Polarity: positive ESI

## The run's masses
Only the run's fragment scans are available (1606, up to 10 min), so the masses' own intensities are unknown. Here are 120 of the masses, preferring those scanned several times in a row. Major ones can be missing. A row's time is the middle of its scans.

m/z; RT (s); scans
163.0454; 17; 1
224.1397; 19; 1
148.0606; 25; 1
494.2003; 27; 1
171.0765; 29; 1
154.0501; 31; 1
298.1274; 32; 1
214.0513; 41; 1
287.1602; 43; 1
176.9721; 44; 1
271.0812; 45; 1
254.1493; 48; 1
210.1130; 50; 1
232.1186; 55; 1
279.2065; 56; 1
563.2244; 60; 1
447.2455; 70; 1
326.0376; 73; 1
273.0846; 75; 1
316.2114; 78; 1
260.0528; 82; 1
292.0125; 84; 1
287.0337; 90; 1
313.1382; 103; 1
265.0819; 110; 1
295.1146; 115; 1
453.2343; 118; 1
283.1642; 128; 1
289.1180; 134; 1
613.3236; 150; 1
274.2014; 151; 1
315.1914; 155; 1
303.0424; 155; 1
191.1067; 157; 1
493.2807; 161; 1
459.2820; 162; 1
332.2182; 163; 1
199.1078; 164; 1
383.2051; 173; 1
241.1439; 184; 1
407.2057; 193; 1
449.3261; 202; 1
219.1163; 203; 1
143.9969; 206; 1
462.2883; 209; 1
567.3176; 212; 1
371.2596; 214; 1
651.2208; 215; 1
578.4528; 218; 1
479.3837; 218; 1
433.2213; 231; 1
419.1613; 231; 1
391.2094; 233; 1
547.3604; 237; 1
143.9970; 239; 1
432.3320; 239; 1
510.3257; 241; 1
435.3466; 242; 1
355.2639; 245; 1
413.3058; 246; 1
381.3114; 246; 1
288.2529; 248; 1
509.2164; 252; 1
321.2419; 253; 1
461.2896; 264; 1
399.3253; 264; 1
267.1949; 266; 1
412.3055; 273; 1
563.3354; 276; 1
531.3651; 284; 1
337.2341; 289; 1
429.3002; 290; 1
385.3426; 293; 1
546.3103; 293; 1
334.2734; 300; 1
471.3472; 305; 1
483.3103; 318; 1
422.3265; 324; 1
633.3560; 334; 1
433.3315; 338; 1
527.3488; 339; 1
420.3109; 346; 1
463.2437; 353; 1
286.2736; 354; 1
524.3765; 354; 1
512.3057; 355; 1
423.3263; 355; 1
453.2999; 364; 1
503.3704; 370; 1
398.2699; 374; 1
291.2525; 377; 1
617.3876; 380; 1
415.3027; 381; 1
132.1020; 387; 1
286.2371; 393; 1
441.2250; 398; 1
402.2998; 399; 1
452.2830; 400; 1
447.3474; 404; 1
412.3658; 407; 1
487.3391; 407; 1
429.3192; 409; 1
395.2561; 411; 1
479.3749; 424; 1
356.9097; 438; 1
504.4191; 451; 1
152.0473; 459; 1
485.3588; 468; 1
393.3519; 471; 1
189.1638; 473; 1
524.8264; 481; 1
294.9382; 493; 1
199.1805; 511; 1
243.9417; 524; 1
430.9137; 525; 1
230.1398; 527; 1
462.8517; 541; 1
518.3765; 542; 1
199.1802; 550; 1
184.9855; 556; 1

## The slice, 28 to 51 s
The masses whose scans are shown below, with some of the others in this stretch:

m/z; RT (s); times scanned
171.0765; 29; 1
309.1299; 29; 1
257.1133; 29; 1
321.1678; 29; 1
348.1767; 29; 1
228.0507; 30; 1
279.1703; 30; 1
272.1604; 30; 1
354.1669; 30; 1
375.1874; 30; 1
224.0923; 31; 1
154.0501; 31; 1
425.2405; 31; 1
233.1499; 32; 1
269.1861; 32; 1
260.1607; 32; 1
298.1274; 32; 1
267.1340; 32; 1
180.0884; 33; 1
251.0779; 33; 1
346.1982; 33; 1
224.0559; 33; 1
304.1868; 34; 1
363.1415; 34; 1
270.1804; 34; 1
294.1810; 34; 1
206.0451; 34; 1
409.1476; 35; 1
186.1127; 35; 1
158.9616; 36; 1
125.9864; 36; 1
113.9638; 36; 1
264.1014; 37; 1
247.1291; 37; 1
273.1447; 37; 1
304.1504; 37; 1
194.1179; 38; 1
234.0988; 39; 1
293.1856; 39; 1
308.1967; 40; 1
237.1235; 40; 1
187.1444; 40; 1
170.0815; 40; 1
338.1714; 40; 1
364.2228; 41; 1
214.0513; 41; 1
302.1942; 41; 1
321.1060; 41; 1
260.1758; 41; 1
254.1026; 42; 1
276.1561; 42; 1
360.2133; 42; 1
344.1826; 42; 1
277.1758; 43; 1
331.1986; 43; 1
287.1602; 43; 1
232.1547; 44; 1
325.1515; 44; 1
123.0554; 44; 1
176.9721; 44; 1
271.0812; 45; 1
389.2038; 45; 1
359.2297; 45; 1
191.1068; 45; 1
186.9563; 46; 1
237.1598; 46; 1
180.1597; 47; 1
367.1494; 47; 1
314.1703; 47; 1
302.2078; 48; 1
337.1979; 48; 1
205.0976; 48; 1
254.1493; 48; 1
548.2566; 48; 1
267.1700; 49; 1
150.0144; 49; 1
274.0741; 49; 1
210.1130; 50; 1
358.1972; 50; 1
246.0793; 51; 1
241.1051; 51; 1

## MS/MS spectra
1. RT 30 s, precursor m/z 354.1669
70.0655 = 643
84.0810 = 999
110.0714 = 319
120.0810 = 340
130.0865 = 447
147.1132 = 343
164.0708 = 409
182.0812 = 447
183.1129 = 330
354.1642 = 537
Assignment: Tentative formulas, best first: C16H24N3O6+, score 0.72. Top candidate: [M+H]+ of C16H23N3O6. Assuming C16H24N3O6+: assigned product ions: 183.1129 C9H15N2O2+, 182.0812 C9H12NO3+, 164.0708 C9H10NO2+, 147.1132 C6H15N2O2+, 130.0865 C6H12NO2+, 120.0810 C8H10N+, 110.0714 C5H8N3+, 84.0810 C5H10N+, 70.0655 C4H8N+.

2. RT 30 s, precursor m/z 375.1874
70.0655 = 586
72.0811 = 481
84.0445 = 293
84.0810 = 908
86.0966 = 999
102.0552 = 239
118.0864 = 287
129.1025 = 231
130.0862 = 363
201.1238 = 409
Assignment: Ion C15H27N4O7+, likely [M+H]+ of C15H26N4O7; structure open.
Peak formulas, by exact mass: 70.0655 = C4H8N+; 72.0811 = C4H10N+; 84.0445 = C4H6NO+; 84.0810 = C5H10N+; 86.0966 = C5H12N+; 102.0552 = C4H8NO2+; 118.0864 = C5H12NO2+; 129.1025 = C6H13N2O+; 130.0862 = C6H12NO2+; 201.1238 = C9H17N2O3+ loss of C6H10N2O4

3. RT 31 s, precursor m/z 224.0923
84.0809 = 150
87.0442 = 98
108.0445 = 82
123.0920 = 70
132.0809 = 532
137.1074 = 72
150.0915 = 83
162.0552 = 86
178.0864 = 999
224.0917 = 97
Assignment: Ion C11H14NO4+, likely [M+H]+ of C11H13NO4; structure open. Likely class: Carboxylic acids and derivatives.
Peak formulas, by exact mass: 84.0809 = C5H10N+ loss of C6H4O4; 87.0442 = C4H7O2+ loss of C7H7NO2; 108.0445 = C6H6NO+ loss of C5H8O3; 132.0809 = C9H10N+ loss of C2H4O4; 150.0915 = C9H12NO+ loss of C2H2O3; 162.0552 = C9H8NO2+ loss of C2H6O2; 178.0864 = C10H12NO2+ loss of CH2O2; 224.0917 = precursor

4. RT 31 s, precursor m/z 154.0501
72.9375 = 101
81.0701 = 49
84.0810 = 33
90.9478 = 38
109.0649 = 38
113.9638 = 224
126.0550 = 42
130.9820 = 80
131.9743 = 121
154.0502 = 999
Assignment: Reads as inorganic or metal-containing ion.

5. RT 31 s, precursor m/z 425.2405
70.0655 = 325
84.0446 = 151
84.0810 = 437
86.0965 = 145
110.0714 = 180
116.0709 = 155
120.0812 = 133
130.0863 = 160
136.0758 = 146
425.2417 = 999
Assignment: By mass alone: 120.0812 C8H10N+, 116.0709 C5H10NO2+, 86.0965 C5H12N+, 84.0810 C5H10N+, 84.0446 C4H6NO+, 70.0655 C4H8N+. Often a marker: 120.0812 (phenylalanine immonium), 86.0965 (leucine or isoleucine immonium), 84.0810 (lysine or pipecolate immonium); isomers are possible.

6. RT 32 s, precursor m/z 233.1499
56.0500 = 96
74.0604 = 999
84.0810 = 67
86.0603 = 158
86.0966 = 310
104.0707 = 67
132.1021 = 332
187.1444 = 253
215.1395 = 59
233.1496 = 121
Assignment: Ion C10H21N2O4+, likely [M+H]+ of C10H20N2O4; structure open. Likely class: Carboxylic acids and derivatives.
Peak formulas, by exact mass: 56.0500 = C3H6N+ loss of C7H15NO4; 74.0604 = C3H8NO+ loss of C7H13NO3; 84.0810 = C5H10N+ loss of C5H11NO4; 86.0603 = C4H8NO+ loss of C6H13NO3; 86.0966 = C5H12N+ loss of C5H9NO4; 104.0707 = C4H10NO2+ loss of C6H11NO2; 132.1021 = C6H14NO2+ loss of C4H7NO2; 187.1444 = C9H19N2O2+ loss of CH2O2; 215.1395 = C10H19N2O3+ loss of H2O; 233.1496 = precursor

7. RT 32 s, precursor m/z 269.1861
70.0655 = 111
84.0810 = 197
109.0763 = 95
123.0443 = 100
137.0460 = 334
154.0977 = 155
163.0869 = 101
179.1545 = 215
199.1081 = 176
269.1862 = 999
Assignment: By mass alone: 123.0443 C7H7O2+, 109.0763 C6H9N2+, 84.0810 C5H10N+, 70.0655 C4H8N+. Often a marker: 84.0810 (lysine or pipecolate immonium), 70.0655 (proline immonium); isomers are possible.

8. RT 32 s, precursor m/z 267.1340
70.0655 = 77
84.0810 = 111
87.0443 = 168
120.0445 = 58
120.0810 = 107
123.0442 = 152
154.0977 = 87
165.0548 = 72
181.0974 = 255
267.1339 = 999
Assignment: Ion C13H19N2O4+, likely [M+H]+ of C13H18N2O4; structure open.
Peak formulas, by exact mass: 70.0655 = C4H8N+ loss of C9H11NO4; 84.0810 = C5H10N+ loss of C8H9NO4; 87.0443 = C4H7O2+ loss of C9H12N2O2; 120.0445 = C7H6NO+ loss of C6H13NO3; 120.0810 = C8H10N+ loss of C5H9NO4; 123.0442 = C7H7O2+ loss of C6H12N2O2; 165.0548 = C9H9O3+ loss of C4H10N2O; 181.0974 = C9H13N2O2+ loss of C4H6O2; 267.1339 = precursor
Possible structures for C13H18N2O4 [M+H]+ (probability): 2-(4-aminobutanoylamino)-3-(4-hydroxyphenyl)propanoic acid, NCCCC(=O)NC(Cc1ccc(O)cc1)C(=O)O, p=0.35; CC(CC(N)=O)NC(Cc1ccc(O)cc1)C(=O)O, p=0.04; something else, p=0.61

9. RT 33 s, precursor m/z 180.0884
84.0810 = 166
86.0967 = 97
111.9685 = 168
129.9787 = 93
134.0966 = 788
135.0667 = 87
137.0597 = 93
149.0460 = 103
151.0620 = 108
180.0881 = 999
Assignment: Tentative composition C7H10N5O+. This spectrum alone may not be enough to confirm it.

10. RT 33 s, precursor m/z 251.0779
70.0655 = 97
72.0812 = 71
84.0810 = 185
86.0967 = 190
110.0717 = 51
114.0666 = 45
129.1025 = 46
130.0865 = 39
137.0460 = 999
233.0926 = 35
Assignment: The ion is C10H11N4O4+.
Peak formulas, by exact mass: 70.0655 = C4H8N+ loss of C6H3N3O4; 110.0717 = C5H8N3+ loss of C5H3NO4; 114.0666 = C4H8N3O+ loss of C6H3NO3; 137.0460 = C5H5N4O+ loss of C5H6O3

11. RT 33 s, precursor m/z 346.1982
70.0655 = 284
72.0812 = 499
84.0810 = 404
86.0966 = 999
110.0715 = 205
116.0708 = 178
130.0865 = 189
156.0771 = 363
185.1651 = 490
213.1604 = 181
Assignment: By mass alone: 130.0865 C6H12NO2+, 116.0708 C5H10NO2+, 86.0966 C5H12N+, 84.0810 C5H10N+, 72.0812 C4H10N+, 70.0655 C4H8N+. Often a marker: 86.0966 (leucine or isoleucine immonium), 84.0810 (lysine or pipecolate immonium), 70.0655 (proline immonium); isomers are possible. Tentative formulas, best first: C15H28N3O6+, score 0.10.

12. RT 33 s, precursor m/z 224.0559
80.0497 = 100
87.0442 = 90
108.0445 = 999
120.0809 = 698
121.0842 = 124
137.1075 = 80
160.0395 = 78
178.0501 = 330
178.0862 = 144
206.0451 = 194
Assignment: Ion C10H10NO5+, likely [M+H]+ of C10H9NO5; structure open.
Peak formulas, by exact mass: 80.0497 = C5H6N+ loss of C5H4O5; 87.0442 = C4H7O2+ loss of C6H3NO3; 108.0445 = C6H6NO+ loss of C4H4O4; 160.0395 = C9H6NO2+ loss of CH2O2 + H2O; 178.0501 = C9H8NO3+ loss of CH2O2; 206.0451 = C10H8NO4+ loss of H2O
Possible structures for C10H9NO5 [M+H]+ (probability): O=Cc1ccc2n1C(CC(=O)O)C(=O)OC2 (in silico), p=0.09; O=C1C=CC(=NC(CC(=O)O)C(=O)O)C=C1 (in silico), p=0.04; something else, p=0.87

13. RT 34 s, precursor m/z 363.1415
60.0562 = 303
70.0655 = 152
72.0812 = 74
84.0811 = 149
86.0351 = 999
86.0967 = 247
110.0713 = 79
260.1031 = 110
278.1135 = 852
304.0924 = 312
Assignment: By mass alone: 110.0713 C5H8N3+, 86.0967 C5H12N+, 84.0811 C5H10N+, 72.0812 C4H10N+, 70.0655 C4H8N+. Often a marker: 86.0967 (leucine or isoleucine immonium), 70.0655 (proline immonium); isomers are possible. Tentative formulas, best first: C15H19N6O5+, score 0.22.

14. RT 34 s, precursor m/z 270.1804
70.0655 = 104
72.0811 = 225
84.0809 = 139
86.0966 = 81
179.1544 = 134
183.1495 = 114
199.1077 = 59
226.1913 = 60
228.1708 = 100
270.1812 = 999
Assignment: Mass differences fit C2H2O to 228.1708, CO2 to 226.1913. Tentative formulas, best first: C13H24N3O3+, score 0.64. Top candidate: [M+H]+ of C13H23N3O3. Assuming C13H24N3O3+: fragments: 228.1708 C11H22N3O2+, 226.1913 C12H24N3O+, 199.1077 C9H15N2O3+, 183.1495 C10H19N2O+, 179.1544 C11H19N2+, 86.0966 C5H12N+, 84.0809 C5H10N+, 72.0811 C4H10N+, 70.0655 C4H8N+.

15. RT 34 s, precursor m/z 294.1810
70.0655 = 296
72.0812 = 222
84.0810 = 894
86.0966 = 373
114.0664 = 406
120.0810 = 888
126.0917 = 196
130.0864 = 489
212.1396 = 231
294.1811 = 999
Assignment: Ion C15H24N3O3+, likely [M+H]+ of C15H23N3O3; structure open. Likely class: Carboxylic acids and derivatives.
Peak formulas, by exact mass: 70.0655 = C4H8N+; 72.0812 = C4H10N+; 84.0810 = C5H10N+; 86.0966 = C5H12N+; 114.0664 = C4H8N3O+ loss of C11H16O2; 120.0810 = C8H10N+ loss of C7H14N2O3; 126.0917 = C7H12NO+ loss of C8H12N2O2; 130.0864 = C6H12NO2+ loss of C9H12N2O; 212.1396 = C10H18N3O2+ loss of C5H6O; 294.1811 = precursor
Possible structures for C15H23N3O3 [M+H]+ (probability): phenylalanyllysine, NCCCCC(NC(=O)C(N)Cc1ccccc1)C(=O)O, p=0.14; Lysylphenylalanine, NCCCCC(N)C(=O)NC(Cc1ccccc1)C(=O)O, p=0.04; something else, p=0.82

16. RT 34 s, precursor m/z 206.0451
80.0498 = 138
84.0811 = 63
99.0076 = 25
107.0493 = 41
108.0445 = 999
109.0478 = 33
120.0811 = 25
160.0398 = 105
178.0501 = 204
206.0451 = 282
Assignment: Comes out with scan 12, and the two masses fit one molecule, C10H9NO5, as [M+H]+ there and [M+H-H2O]+ here. The ion is then C10H8NO4+.
Peak formulas, by exact mass: 107.0493 = C7H7O+ loss of C3HNO3; 108.0445 = C6H6NO+ loss of C4H2O3; 160.0398 = C9H6NO2+ loss of CH2O2; 178.0501 = C9H8NO3+ loss of CO; 206.0451 = precursor

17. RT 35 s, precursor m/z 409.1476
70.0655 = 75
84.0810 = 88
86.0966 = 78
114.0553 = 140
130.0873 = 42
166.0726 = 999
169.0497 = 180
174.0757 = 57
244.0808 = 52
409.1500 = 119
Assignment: By mass alone: 114.0553 C5H8NO2+, 86.0966 C5H12N+, 84.0810 C5H10N+, 70.0655 C4H8N+.

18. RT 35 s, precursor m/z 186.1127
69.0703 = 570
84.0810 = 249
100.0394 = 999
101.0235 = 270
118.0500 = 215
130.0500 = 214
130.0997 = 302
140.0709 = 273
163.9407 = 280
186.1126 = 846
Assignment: Tentative composition C9H16NO3+.
Peak formulas, by exact mass: 69.0703 = C5H9+ loss of C4H7NO3; 84.0810 = C5H10N+ loss of C4H6O3; 100.0394 = C4H6NO2+ loss of C5H10O; 101.0235 = C4H5O3+ loss of C5H11N; 118.0500 = C4H8NO3+ loss of C5H8; 130.0500 = C5H8NO3+ loss of C4H8; 140.0709 = C7H10NO2+ loss of C2H6O; 186.1126 = precursor

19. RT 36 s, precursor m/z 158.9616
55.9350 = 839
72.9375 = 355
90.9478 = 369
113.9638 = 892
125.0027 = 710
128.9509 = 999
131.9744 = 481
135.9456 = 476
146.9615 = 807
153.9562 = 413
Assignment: Reads as salt cluster ion.

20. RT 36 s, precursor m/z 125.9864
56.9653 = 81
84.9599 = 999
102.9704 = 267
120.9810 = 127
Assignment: Reads as calcium adduct ion (CaC3H4NO2+).

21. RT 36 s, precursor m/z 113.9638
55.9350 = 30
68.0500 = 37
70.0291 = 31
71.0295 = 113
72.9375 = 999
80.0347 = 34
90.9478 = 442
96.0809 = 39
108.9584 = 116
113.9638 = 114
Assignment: Reads as iron adduct ion (FeC2H4NO+).

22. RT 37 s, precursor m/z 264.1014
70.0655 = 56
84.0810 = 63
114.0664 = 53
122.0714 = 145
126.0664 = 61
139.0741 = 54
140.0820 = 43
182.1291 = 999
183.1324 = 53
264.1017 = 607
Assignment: By mass alone: 84.0810 C5H10N+, 70.0655 C4H8N+. Tentative formulas, best first: C9H18N3O4S+, score 0.27.

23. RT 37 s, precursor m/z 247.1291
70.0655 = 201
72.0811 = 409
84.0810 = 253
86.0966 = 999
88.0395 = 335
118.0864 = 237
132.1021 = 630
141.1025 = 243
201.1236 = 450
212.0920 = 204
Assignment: Ion C10H19N2O5+, likely [M+H]+ of C10H18N2O5; structure open.
Peak formulas, by exact mass: 70.0655 = C4H8N+ loss of C6H11NO5; 72.0811 = C4H10N+ loss of C6H9NO5; 84.0810 = C5H10N+ loss of C5H9NO5; 86.0966 = C5H12N+ loss of C5H7NO5; 88.0395 = C3H6NO2+ loss of C7H13NO3; 118.0864 = C5H12NO2+ loss of C5H7NO3; 132.1021 = C6H14NO2+ loss of C4H5NO3; 141.1025 = C7H13N2O+ loss of C3H6O4; 201.1236 = C9H17N2O3+ loss of CH2O2; 212.0920 = C10H14NO4+ loss of H2O + NH3

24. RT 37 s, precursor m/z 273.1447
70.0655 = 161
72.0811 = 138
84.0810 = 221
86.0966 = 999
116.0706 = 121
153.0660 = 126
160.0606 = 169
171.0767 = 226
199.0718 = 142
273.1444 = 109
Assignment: Ion C12H21N2O5+, likely [M+H]+ of C12H20N2O5; structure open. Likely class: Carboxylic acids and derivatives.
Peak formulas, by exact mass: 70.0655 = C4H8N+; 72.0811 = C4H10N+; 84.0810 = C5H10N+ loss of C7H11NO5; 86.0966 = C5H12N+ loss of C7H9NO5; 116.0706 = C5H10NO2+ loss of C7H11NO3; 153.0660 = C7H9N2O2+ loss of C5H12O3; 160.0606 = C6H10NO4+ loss of C6H11NO; 171.0767 = C7H11N2O3+ loss of C5H10O2; 199.0718 = C8H11N2O4+ loss of C4H10O; 273.1444 = precursor

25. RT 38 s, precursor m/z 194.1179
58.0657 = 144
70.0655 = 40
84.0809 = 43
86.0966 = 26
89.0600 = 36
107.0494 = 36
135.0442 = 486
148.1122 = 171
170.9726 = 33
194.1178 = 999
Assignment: Ion C11H16NO2+, likely [M+H]+ of C11H15NO2; structure open.
Peak formulas, by exact mass: 58.0657 = C3H8N+ loss of C8H8O2; 70.0655 = C4H8N+ loss of C7H8O2; 84.0809 = C5H10N+ loss of C6H6O2; 86.0966 = C5H12N+ loss of C6H4O2; 107.0494 = C7H7O+ loss of C4H9NO; 135.0442 = C8H7O2+ loss of C3H9N; 148.1122 = C10H14N+ loss of CH2O2; 194.1178 = precursor

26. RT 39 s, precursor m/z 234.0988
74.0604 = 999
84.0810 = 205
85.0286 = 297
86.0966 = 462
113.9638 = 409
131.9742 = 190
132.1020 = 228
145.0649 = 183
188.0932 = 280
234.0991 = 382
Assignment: Mass differences fit CH2O2 to 188.0932. By mass alone: 86.0966 C5H12N+, 85.0286 C4H5O2+, 84.0810 C5H10N+, 74.0604 C3H8NO+. Often a marker: 86.0966 (leucine or isoleucine immonium), 84.0810 (lysine or pipecolate immonium); isomers are possible.

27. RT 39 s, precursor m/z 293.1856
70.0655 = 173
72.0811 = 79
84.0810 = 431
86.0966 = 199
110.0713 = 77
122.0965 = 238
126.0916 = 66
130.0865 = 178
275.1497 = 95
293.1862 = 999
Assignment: By mass alone: 130.0865 C6H12NO2+, 126.0916 C7H12NO+, 122.0965 C8H12N+, 86.0966 C5H12N+, 84.0810 C5H10N+, 72.0811 C4H10N+, 70.0655 C4H8N+. Often a marker: 86.0966 (leucine or isoleucine immonium), 84.0810 (lysine or pipecolate immonium), 70.0655 (proline immonium); isomers are possible. Tentative formulas, best first: C16H25N2O3+, score 0.49.

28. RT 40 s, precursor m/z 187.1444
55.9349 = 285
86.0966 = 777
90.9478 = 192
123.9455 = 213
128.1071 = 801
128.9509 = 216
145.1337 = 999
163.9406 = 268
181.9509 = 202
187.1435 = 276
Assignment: The ion is C9H19N2O2+. Likely class: Carboxylic acids and derivatives. Possibly formed in the source.
Peak formulas, by exact mass: 86.0966 = C5H12N+ loss of C4H7NO2; 128.1071 = C7H14NO+ loss of C2H5NO; 145.1337 = C7H17N2O+ loss of C2H2O; 187.1435 = precursor

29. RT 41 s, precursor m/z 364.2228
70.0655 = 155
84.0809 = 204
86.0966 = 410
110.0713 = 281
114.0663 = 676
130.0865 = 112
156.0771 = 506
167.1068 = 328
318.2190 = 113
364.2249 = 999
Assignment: C19H30N3O4+ fits the precursor's mass; [M+H]+ of C19H29N3O4. Structure not assigned.
Peak formulas, by exact mass: 70.0655 = C4H8N+; 84.0809 = C5H10N+; 86.0966 = C5H12N+; 110.0713 = C5H8N3+; 114.0663 = C4H8N3O+; 130.0865 = C6H12NO2+; 156.0771 = C6H10N3O2+; 167.1068 = C10H15O2+ loss of C9H15N3O2; 318.2190 = C18H28N3O2+ loss of CH2O2; 364.2249 = precursor

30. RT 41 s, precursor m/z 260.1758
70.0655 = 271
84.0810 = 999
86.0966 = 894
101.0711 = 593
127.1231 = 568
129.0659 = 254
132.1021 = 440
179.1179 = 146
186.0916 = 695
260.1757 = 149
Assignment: By mass alone: 127.1231 C7H15N2+, 101.0711 C4H9N2O+, 86.0966 C5H12N+, 84.0810 C5H10N+, 70.0655 C4H8N+. Often a marker: 86.0966 (leucine or isoleucine immonium), 84.0810 (lysine or pipecolate immonium), 70.0655 (proline immonium); isomers are possible. Tentative formulas, best first: C15H22N3O+, score 0.33.

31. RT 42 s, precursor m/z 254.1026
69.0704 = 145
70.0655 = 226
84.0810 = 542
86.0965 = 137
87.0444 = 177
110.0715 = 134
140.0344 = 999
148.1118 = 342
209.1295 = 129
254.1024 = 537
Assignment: Ion C12H16NO5+, likely [M+H]+ of C12H15NO5; structure open.
Peak formulas, by exact mass: 69.0704 = C5H9+ loss of C7H7NO5; 70.0655 = C4H8N+ loss of C8H8O5; 84.0810 = C5H10N+ loss of C7H6O5; 86.0965 = C5H12N+ loss of C7H4O5; 87.0444 = C4H7O2+ loss of C8H9NO3; 140.0344 = C6H6NO3+ loss of C6H10O2; 148.1118 = C10H14N+ loss of C2H2O5; 254.1024 = precursor

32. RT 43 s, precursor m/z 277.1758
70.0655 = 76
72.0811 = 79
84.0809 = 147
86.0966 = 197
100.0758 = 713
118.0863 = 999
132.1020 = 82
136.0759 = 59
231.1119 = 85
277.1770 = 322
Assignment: Ion C12H25N2O5+, likely [M+H]+ of C12H24N2O5; structure open. Likely class: Carboxylic acids and derivatives.
Peak formulas, by exact mass: 70.0655 = C4H8N+; 72.0811 = C4H10N+; 84.0809 = C5H10N+ loss of C7H15NO5; 86.0966 = C5H12N+ loss of C7H13NO5; 100.0758 = C5H10NO+ loss of C7H15NO4; 118.0863 = C5H12NO2+ loss of C7H13NO3; 132.1020 = C6H14NO2+ loss of C6H11NO3; 136.0759 = C8H10NO+; 277.1770 = precursor

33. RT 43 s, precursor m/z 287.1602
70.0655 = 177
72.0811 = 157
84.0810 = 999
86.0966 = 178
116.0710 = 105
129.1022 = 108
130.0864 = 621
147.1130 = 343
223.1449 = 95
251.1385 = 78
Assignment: Ion C13H23N2O5+, likely [M+H]+ of C13H22N2O5; structure open. Likely class: Carboxylic acids and derivatives.
Peak formulas, by exact mass: 70.0655 = C4H8N+; 72.0811 = C4H10N+; 84.0810 = C5H10N+; 86.0966 = C5H12N+; 116.0710 = C5H10NO2+ loss of C8H13NO3; 129.1022 = C6H13N2O+ loss of C7H10O4; 130.0864 = C6H12NO2+ loss of C7H11NO3; 147.1130 = C6H15N2O2+ loss of C7H8O3; 223.1449 = C12H19N2O2+ loss of CH2O2 + H2O; 251.1385 = C13H19N2O3+ loss of 2 H2O

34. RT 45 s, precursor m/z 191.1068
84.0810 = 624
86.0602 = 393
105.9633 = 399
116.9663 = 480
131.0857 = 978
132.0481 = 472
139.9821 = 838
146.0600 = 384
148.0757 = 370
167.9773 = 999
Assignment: Mass differences fit C2H4O2 to 131.0857. By mass alone: 131.0857 C10H11+, 84.0810 C5H10N+. Often a marker: 84.0810 (lysine or pipecolate immonium); isomers are possible.

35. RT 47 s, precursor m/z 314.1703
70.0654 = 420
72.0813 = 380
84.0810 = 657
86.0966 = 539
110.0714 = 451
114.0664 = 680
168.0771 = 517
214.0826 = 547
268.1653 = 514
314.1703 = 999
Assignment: Tentative composition C14H24N3O5+. This ion alone may not settle the call.
Peak formulas, by exact mass: 70.0654 = C4H8N+; 72.0813 = C4H10N+; 84.0810 = C5H10N+; 86.0966 = C5H12N+; 110.0714 = C5H8N3+; 114.0664 = C4H8N3O+; 168.0771 = C7H10N3O2+ loss of C7H14O3; 214.0826 = C8H12N3O4+ loss of C6H12O; 268.1653 = C13H22N3O3+ loss of CH2O2; 314.1703 = precursor

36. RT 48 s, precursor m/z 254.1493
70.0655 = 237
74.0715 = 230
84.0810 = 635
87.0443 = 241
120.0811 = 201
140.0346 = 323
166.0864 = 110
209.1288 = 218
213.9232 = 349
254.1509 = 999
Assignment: Mass differences fit CH3NO to 209.1288. By mass alone: 140.0346 C6H6NO3+, 120.0811 C8H10N+, 87.0443 C4H7O2+, 84.0810 C5H10N+, 74.0715 C2H8N3+, 70.0655 C4H8N+. Often a marker: 120.0811 (phenylalanine immonium), 84.0810 (lysine or pipecolate immonium), 70.0655 (proline immonium); isomers are possible.

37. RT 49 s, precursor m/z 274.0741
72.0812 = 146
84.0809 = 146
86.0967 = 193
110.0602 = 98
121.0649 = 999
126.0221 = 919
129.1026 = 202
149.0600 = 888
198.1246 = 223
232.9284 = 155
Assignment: Ion C11H16NO5S+, likely [M+H]+ of C11H15NO5S; structure open. Likely class: Fatty Acyls.
Peak formulas, by exact mass: 72.0812 = C4H10N+; 84.0809 = C5H10N+ loss of C6H6O5S; 86.0967 = C5H12N+ loss of C6H4O5S; 110.0602 = C6H8NO+ loss of C5H8O4S; 121.0649 = C8H9O+ loss of C3H7NO4S; 126.0221 = C2H8NO3S+ loss of C9H8O2; 149.0600 = C9H9O2+ loss of C2H7NO3S
Possible structures for C11H15NO5S [M+H]+ (probability): O=C(CCc1cccc(O)c1)NCCS(=O)(=O)O (in silico), p=0.19; something else, p=0.81

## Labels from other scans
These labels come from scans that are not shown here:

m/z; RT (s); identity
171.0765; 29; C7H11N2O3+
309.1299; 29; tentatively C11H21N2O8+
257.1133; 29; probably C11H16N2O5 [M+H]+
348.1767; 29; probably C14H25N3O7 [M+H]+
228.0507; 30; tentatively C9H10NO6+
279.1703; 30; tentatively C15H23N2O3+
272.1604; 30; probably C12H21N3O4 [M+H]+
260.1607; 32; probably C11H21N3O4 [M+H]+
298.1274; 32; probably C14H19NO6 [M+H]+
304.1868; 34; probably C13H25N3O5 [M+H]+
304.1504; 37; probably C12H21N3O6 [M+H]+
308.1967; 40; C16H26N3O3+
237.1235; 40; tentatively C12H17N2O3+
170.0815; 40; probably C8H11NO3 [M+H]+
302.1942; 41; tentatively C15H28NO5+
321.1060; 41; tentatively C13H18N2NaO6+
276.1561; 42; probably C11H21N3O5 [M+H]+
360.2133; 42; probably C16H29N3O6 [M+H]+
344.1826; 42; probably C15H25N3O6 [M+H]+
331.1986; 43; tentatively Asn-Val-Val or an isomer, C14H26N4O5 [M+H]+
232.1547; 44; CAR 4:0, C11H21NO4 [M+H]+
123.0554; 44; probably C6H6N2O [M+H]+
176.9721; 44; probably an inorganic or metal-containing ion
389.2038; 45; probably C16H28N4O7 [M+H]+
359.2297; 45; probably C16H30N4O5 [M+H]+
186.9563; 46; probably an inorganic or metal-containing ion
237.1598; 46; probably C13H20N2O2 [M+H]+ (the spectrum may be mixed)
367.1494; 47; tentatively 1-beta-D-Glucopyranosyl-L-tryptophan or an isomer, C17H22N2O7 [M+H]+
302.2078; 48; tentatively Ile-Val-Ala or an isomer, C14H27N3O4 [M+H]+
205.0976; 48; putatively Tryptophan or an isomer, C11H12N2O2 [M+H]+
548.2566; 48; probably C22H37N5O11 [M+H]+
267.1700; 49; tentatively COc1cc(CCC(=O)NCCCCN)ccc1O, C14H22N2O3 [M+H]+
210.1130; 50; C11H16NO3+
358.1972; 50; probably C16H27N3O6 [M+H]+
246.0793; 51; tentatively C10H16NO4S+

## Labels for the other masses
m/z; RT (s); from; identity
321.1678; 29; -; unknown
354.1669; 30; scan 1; unknown
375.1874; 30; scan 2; probably C15H26N4O7 [M+H]+
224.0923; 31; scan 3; probably C11H13NO4 [M+H]+
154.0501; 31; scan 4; probably an inorganic or metal-containing ion
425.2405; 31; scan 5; unknown
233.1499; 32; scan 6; probably C10H20N2O4 [M+H]+
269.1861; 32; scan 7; unknown
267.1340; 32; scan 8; probably C13H18N2O4 [M+H]+
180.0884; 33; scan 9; tentatively C7H10N5O+
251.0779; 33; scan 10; C10H11N4O4+
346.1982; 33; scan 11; unknown
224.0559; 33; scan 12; probably C10H9NO5 [M+H]+
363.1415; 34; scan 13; unknown
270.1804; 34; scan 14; unknown
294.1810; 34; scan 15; probably C15H23N3O3 [M+H]+
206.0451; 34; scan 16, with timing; probably [M+H-H2O]+ of the molecule that gives 224.0559 (C10H9NO5)
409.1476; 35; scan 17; unknown
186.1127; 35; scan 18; tentatively C9H16NO3+
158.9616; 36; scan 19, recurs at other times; probably a salt cluster ion (perhaps background, or a peak's tail)
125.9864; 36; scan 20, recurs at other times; probably a calcium adduct ion (perhaps background, or a peak's tail)
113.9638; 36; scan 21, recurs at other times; probably an iron adduct ion (perhaps background, or a peak's tail)
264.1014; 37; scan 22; unknown
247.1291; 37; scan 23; probably C10H18N2O5 [M+H]+
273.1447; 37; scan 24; probably C12H20N2O5 [M+H]+
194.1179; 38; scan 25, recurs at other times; probably C11H15NO2 [M+H]+ (perhaps background, or a peak's tail)
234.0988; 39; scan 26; unknown
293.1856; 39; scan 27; unknown
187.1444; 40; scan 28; C9H19N2O2+
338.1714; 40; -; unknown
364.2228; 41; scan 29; probably C19H29N3O4 [M+H]+
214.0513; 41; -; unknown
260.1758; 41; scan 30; unknown
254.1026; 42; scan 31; probably C12H15NO5 [M+H]+
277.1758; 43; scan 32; probably C12H24N2O5 [M+H]+
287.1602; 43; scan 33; probably C13H22N2O5 [M+H]+
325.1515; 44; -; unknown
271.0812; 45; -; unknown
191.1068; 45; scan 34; unknown
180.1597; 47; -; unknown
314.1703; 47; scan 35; tentatively C14H24N3O5+
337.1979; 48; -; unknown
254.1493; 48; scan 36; unknown
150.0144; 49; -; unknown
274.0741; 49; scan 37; probably C11H15NO5S [M+H]+
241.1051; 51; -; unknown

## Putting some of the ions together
- At 33 s, 2 masses probably come from one molecule, C10H9NO5: 224.0559 [M+H]+ and 206.0451 [M+H-H2O]+.